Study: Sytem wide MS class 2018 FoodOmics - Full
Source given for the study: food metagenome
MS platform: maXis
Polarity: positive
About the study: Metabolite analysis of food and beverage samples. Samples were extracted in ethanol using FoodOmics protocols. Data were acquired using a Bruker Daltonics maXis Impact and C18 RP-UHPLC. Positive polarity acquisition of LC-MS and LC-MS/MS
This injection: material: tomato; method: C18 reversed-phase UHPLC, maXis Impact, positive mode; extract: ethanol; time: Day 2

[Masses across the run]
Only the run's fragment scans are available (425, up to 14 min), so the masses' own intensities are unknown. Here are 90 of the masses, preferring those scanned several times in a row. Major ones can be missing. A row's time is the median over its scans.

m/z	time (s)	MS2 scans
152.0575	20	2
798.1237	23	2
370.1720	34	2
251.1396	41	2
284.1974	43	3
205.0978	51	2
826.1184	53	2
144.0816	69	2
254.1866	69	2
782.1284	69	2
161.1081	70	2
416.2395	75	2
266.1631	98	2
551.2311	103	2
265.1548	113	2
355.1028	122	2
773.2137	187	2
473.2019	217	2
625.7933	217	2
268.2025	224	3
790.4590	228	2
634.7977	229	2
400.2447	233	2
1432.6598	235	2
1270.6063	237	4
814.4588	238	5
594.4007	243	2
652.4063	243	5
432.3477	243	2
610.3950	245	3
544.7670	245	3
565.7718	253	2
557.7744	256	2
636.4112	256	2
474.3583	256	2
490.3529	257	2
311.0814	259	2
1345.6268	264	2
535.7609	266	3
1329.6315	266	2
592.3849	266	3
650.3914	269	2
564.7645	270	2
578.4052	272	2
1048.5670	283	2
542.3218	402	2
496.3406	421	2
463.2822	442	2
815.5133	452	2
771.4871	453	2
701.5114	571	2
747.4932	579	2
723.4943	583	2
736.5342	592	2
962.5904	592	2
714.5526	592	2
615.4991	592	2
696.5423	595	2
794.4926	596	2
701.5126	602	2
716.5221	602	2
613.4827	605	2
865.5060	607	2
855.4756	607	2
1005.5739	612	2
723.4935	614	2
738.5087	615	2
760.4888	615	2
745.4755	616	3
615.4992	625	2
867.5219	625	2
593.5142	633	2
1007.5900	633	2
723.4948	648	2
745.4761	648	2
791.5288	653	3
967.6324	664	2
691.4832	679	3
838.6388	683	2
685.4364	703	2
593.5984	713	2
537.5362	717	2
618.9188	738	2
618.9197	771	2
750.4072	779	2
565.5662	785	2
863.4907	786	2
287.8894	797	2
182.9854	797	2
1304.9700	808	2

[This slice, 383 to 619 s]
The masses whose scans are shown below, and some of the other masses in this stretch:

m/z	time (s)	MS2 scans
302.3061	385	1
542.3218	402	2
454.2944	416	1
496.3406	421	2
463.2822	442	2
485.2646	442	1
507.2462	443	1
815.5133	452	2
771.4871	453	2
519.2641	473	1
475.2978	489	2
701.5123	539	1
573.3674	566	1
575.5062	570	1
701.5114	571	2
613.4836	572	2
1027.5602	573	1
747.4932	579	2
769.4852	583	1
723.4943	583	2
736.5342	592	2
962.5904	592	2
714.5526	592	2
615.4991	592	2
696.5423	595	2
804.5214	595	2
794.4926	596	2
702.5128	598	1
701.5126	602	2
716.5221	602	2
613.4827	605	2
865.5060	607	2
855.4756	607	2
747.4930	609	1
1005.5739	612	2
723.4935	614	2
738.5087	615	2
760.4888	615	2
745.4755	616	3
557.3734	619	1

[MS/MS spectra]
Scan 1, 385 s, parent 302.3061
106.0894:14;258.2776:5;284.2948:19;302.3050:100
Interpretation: Ion formula C18H40NO2+; adduct and structure open. A better scan would help confirm this.

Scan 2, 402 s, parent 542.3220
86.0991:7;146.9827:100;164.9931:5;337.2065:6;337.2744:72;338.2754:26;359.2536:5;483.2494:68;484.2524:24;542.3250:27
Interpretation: C26H50NNaO7P+; most likely C26H50NO7P as [M+Na]+. No structure assigned. Class: Glycerophospholipids.
Peaks:
542.3250 C26H50NNaO7P+ (precursor)
483.2494 C23H41NaO7P+ (C3H9N lost)
164.9931 C2H7NaO5P+
146.9827 C2H5NaO4P+

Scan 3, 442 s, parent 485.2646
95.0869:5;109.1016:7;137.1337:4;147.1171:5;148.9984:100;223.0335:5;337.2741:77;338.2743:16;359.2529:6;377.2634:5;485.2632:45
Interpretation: [M+Na]+ of C23H43O7P; a weak lead is CCCCCC=CCC=CCCCCCCCC(=O)OCC(O)COP(=O)(O)OCC or something close to it. Class: Glycerophospholipids.
Peaks:
485.2632 C23H43NaO7P+ (precursor)
148.9984 C2H7NaO4P+
147.1171 C11H15+
137.1337 C10H17+
109.1016 C8H13+
95.0869 C7H11+
Possible structures for C23H43O7P [M+Na]+ (probability):
CCCCCC=CCC=CCCCCCCCC(=O)OCC(O)COP(=O)(O)OCC 35%
CCCCCC=CCC=CCCCCCCCC(=O)OCC(O)COP(=O)(OC)OC (in silico) 7%
something else 58%

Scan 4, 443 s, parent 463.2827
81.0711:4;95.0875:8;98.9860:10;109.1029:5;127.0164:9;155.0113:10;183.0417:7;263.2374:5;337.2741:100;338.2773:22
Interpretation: Appears at about the same time as scan 3, and the two masses fit one molecule, C23H43O7P, as [M+Na]+ there and [M+H]+ here. [M+H]+ of C23H43O7P; a weak lead is CCCCCC=CCC=CCCCCCCCC(=O)OCC(O)COP(=O)(O)OCC or something close to it. Class: Glycerophospholipids.
Peaks:
337.2741 C21H37O3+
263.2374 C18H31O+
183.0417 C5H12O5P+
155.0113 C3H8O5P+
127.0164 C2H8O4P+
109.1029 C8H13+
98.9860 H4O4P+
95.0875 C7H11+
81.0711 C6H9+
Possible structures for C23H43O7P [M+H]+ (probability):
CCCCCC=CCC=CCCCCCCCC(=O)OCC(O)COP(=O)(O)OCC 41%
CCCCCC=CCC=CCCCCCCCC(=O)OC(CO)COP(=O)(O)OCC (in silico) 5%
something else 54%

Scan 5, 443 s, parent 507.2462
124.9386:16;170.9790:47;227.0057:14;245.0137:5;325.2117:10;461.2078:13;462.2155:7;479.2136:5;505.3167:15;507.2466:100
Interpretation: Appears at about the same time as scan 3, and the two masses fit one molecule, C23H43O7P, as [M+Na]+ there and [M+2Na-H]+ here. From this scan alone: Mass differences fit C2H4 to 479.2136, C2H6O to 461.2078. Formula: undetermined. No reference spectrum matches.

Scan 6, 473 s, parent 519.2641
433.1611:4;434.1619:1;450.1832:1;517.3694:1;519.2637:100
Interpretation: Best ion formula, uncertain: C34H35N2O3+. Class: Benzopyrans.
Peaks:
519.2637 C34H35N2O3+ (precursor)
433.1611 C28H21N2O3+ (C6H14 lost)

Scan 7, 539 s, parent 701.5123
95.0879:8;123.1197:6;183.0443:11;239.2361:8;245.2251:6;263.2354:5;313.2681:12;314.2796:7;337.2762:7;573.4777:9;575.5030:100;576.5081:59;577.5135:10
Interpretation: [M+H]+ of C39H73O8P; a weak lead is 1-palmitoyl-2-linoleoyl-glycero-3-phosphoethanol, CCCCCC=CCC=CCCCCCCCC(=O)OC(COC(=O)CCCCCCCCCCCCCCC)COP(=O)(O)OCC or something close to it. Class: Glycerophospholipids.
Peaks:
337.2762 C21H37O3+
239.2361 C16H31O+

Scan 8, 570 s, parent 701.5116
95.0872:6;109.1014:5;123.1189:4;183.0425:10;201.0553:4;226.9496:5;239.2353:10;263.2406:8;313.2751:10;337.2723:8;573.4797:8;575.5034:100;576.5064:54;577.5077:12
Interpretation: [M+H]+ of C39H73O8P; a weak lead is 1-palmitoyl-2-linoleoyl-glycero-3-phosphoethanol, CCCCCC=CCC=CCCCCCCCC(=O)OC(COC(=O)CCCCCCCCCCCCCCC)COP(=O)(O)OCC or something close to it.
Peaks:
313.2751 C19H37O3+
263.2406 C18H31O+
201.0553 C12H9O3+
183.0425 C5H12O5P+
123.1189 C9H15+
109.1014 C8H13+
95.0872 C7H11+

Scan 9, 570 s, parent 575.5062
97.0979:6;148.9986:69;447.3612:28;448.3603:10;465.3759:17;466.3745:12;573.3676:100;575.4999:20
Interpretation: Ion formula C37H67O4+; adduct and structure open. A better scan would help confirm this. Some main peaks are unassigned, so the spectrum may be mixed.

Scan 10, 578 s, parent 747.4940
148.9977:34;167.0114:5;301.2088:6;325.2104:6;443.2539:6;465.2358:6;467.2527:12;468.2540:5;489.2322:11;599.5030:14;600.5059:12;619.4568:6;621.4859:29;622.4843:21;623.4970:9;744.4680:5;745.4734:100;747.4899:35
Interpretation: Ion formula C41H73NaO8P+; adduct and structure open.

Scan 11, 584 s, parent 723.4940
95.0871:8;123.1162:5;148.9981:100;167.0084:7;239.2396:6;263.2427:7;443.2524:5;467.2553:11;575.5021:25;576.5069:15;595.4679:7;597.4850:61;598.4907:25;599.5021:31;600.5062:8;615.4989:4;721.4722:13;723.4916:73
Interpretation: [M+Na]+ of C39H73O8P; a weak lead is CCCCCC=CCC=CCCCCCCCC(=O)OCC(COP(=O)(O)OCC)OC(=O)CCCCCCCCCCCCCCC or something close to it.
Peaks:
723.4916 C39H73NaO8P+ (precursor)
599.5021 C37H68NaO4+
467.2553 C23H41NaO6P+
443.2524 C21H41NaO6P+
239.2396 C16H31O+
167.0084 C2H9NaO5P+
148.9981 C2H7NaO4P+
95.0871 C7H11+

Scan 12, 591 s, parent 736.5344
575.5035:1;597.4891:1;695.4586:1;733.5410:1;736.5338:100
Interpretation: Probably HexCer 34:2;O3, C40H75NO9, as [M+Na]+.

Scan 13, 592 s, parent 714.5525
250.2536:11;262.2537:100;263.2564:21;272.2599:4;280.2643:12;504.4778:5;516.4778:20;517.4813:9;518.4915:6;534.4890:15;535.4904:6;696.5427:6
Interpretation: Elutes with scan 12, and the two masses fit one molecule, C40H75NO9, as [M+Na]+ there and [M+H]+ here. A weak lead: HexCer 34:2;O3, C40H75NO9, [M+H]+.
Peaks:
696.5427 C40H74NO8+ (H2O lost)
534.4890 C34H64NO3+
518.4915 C34H64NO2+
504.4778 C33H62NO2+
280.2643 C18H34NO+
272.2599 C16H34NO2+
262.2537 C18H32N+
250.2536 C17H32N+

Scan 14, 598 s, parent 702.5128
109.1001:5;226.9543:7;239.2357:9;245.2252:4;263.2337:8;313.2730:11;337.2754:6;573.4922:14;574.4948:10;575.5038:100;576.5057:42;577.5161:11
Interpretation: Best ion formula, uncertain: C39H74O8P+. The selected precursor is its M+1 isotope peak.

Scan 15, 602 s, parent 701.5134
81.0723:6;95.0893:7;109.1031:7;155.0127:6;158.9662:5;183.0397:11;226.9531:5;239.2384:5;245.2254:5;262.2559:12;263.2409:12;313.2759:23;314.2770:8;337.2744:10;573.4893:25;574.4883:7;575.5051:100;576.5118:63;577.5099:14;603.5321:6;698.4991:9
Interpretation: [M+H]+ of C39H73O8P; a weak lead is 1-palmitoyl-2-linoleoyl-glycero-3-phosphoethanol, CCCCCC=CCC=CCCCCCCCC(=O)OC(COC(=O)CCCCCCCCCCCCCCC)COP(=O)(O)OCC or something close to it. Class: Glycerophospholipids.
Peaks:
575.5051 C37H67O4+
573.4893 C37H65O4+
337.2744 C21H37O3+
313.2759 C19H37O3+
239.2384 C16H31O+
109.1031 C8H13+

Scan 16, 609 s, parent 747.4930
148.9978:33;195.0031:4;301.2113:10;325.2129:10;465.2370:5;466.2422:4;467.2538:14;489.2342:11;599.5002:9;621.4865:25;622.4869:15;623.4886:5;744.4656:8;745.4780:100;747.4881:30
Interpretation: Ion formula C41H73NaO8P+; adduct and structure open.

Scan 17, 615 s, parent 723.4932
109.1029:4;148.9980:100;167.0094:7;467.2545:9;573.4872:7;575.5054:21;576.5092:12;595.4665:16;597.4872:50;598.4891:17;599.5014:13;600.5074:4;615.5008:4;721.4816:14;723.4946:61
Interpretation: [M+Na]+ of C39H73O8P; a weak lead is CCCCCC=CCC=CCCCCCCCC(=O)OCC(COP(=O)(O)OCC)OC(=O)CCCCCCCCCCCCCCC or something close to it. Class: Glycerophospholipids.
Peaks:
723.4946 C39H73NaO8P+ (precursor)
467.2545 C23H41NaO6P+
167.0094 C2H9NaO5P+
148.9980 C2H7NaO4P+
109.1029 C8H13+

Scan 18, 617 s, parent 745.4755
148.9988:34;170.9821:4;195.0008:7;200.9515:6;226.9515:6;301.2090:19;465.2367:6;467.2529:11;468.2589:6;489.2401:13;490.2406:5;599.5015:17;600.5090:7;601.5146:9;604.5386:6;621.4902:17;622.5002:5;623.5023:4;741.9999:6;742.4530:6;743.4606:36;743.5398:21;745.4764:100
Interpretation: Appears at about the same time as scan 17, and together they fit one molecule, C39H73O8P, as [M+Na]+ there and [M+2Na-H]+ here. Going by this scan only: C41H71NaO8P+; most likely C41H71O8P as [M+Na]+. No structure assigned. A better scan would help confirm this.
Peaks:
745.4764 C41H71NaO8P+ (precursor)
623.5023 C39H68NaO4+
621.4902 C39H66NaO4+
489.2401 C25H39NaO6P+
467.2529 C23H41NaO6P+
465.2367 C23H39NaO6P+
170.9821 C4H5NaO4P+
148.9988 C2H7NaO4P+

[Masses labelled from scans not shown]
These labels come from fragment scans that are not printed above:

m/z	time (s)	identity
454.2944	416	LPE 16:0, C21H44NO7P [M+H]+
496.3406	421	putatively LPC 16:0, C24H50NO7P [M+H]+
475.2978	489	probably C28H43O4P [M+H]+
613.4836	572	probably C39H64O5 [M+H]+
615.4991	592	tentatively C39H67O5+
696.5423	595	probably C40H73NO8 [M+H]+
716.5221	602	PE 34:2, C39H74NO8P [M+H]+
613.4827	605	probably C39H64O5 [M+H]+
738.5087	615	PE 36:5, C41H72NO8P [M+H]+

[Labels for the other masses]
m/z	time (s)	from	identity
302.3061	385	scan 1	probably C18H40NO2+
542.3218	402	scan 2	probably C26H50NO7P [M+Na]+
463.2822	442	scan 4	tentatively CCCCCC=CCC=CCCCCCCCC(=O)OCC(O)COP(=O)(O)OCC or an isomer, C23H43O7P [M+H]+
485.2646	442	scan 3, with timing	probably [M+Na]+ of the molecule that gives 463.2822 (tentatively CCCCCC=CCC=CCCCCCCCC(=O)OCC(O)COP(=O)(O)OCC or an isomer)
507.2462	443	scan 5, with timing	probably [M+2Na-H]+ of the molecule that gives 463.2822 (tentatively CCCCCC=CCC=CCCCCCCCC(=O)OCC(O)COP(=O)(O)OCC or an isomer)
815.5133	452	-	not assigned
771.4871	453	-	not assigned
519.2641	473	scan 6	tentatively C34H35N2O3+
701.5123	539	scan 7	tentatively 1-palmitoyl-2-linoleoyl-glycero-3-phosphoethanol or an isomer, C39H73O8P [M+H]+
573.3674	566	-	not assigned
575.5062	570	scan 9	probably C37H67O4+ (the spectrum may be mixed)
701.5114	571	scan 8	tentatively 1-palmitoyl-2-linoleoyl-glycero-3-phosphoethanol or an isomer, C39H73O8P [M+H]+
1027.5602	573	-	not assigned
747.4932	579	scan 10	probably C41H73NaO8P+
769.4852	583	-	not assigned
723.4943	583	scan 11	tentatively CCCCCC=CCC=CCCCCCCCC(=O)OCC(COP(=O)(O)OCC)OC(=O)CCCCCCCCCCCCCCC or an isomer, C39H73O8P [M+Na]+
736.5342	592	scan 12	likely HexCer 34:2;O3, C40H75NO9 [M+Na]+
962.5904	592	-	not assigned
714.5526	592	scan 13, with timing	probably [M+H]+ of the molecule that gives 736.5342 (likely HexCer 34:2;O3)
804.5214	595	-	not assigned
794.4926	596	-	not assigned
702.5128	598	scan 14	perhaps an isotope peak of C39H74O8P+
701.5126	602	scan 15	tentatively 1-palmitoyl-2-linoleoyl-glycero-3-phosphoethanol or an isomer, C39H73O8P [M+H]+
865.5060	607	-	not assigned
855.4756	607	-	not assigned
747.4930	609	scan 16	probably C41H73NaO8P+
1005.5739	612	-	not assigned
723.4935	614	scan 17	tentatively CCCCCC=CCC=CCCCCCCCC(=O)OCC(COP(=O)(O)OCC)OC(=O)CCCCCCCCCCCCCCC or an isomer, C39H73O8P [M+Na]+
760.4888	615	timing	probably [M+Na]+ of the molecule that gives 738.5087 (PE 36:5)
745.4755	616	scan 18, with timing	probably C41H71O8P [M+Na]+, though it may just be [M+2Na-H]+ of the molecule that gives 723.4935 (C39H73O8P)
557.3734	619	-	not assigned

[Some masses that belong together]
- At 442 s, 3 masses probably come from one molecule, tentatively CCCCCC=CCC=CCCCCCCCC(=O)OCC(O)COP(=O)(O)OCC or an isomer (C23H43O7P): 463.2822 [M+H]+, 485.2646 [M+Na]+ and 507.2462 [M+2Na-H]+.
- At 592 s, 2 masses probably come from one molecule, likely HexCer 34:2;O3 (C40H75NO9): 736.5342 [M+Na]+ and 714.5526 [M+H]+.
- At 615 s, 2 masses probably come from one molecule, PE 36:5 (C41H72NO8P): 738.5087 [M+H]+ and 760.4888 [M+Na]+.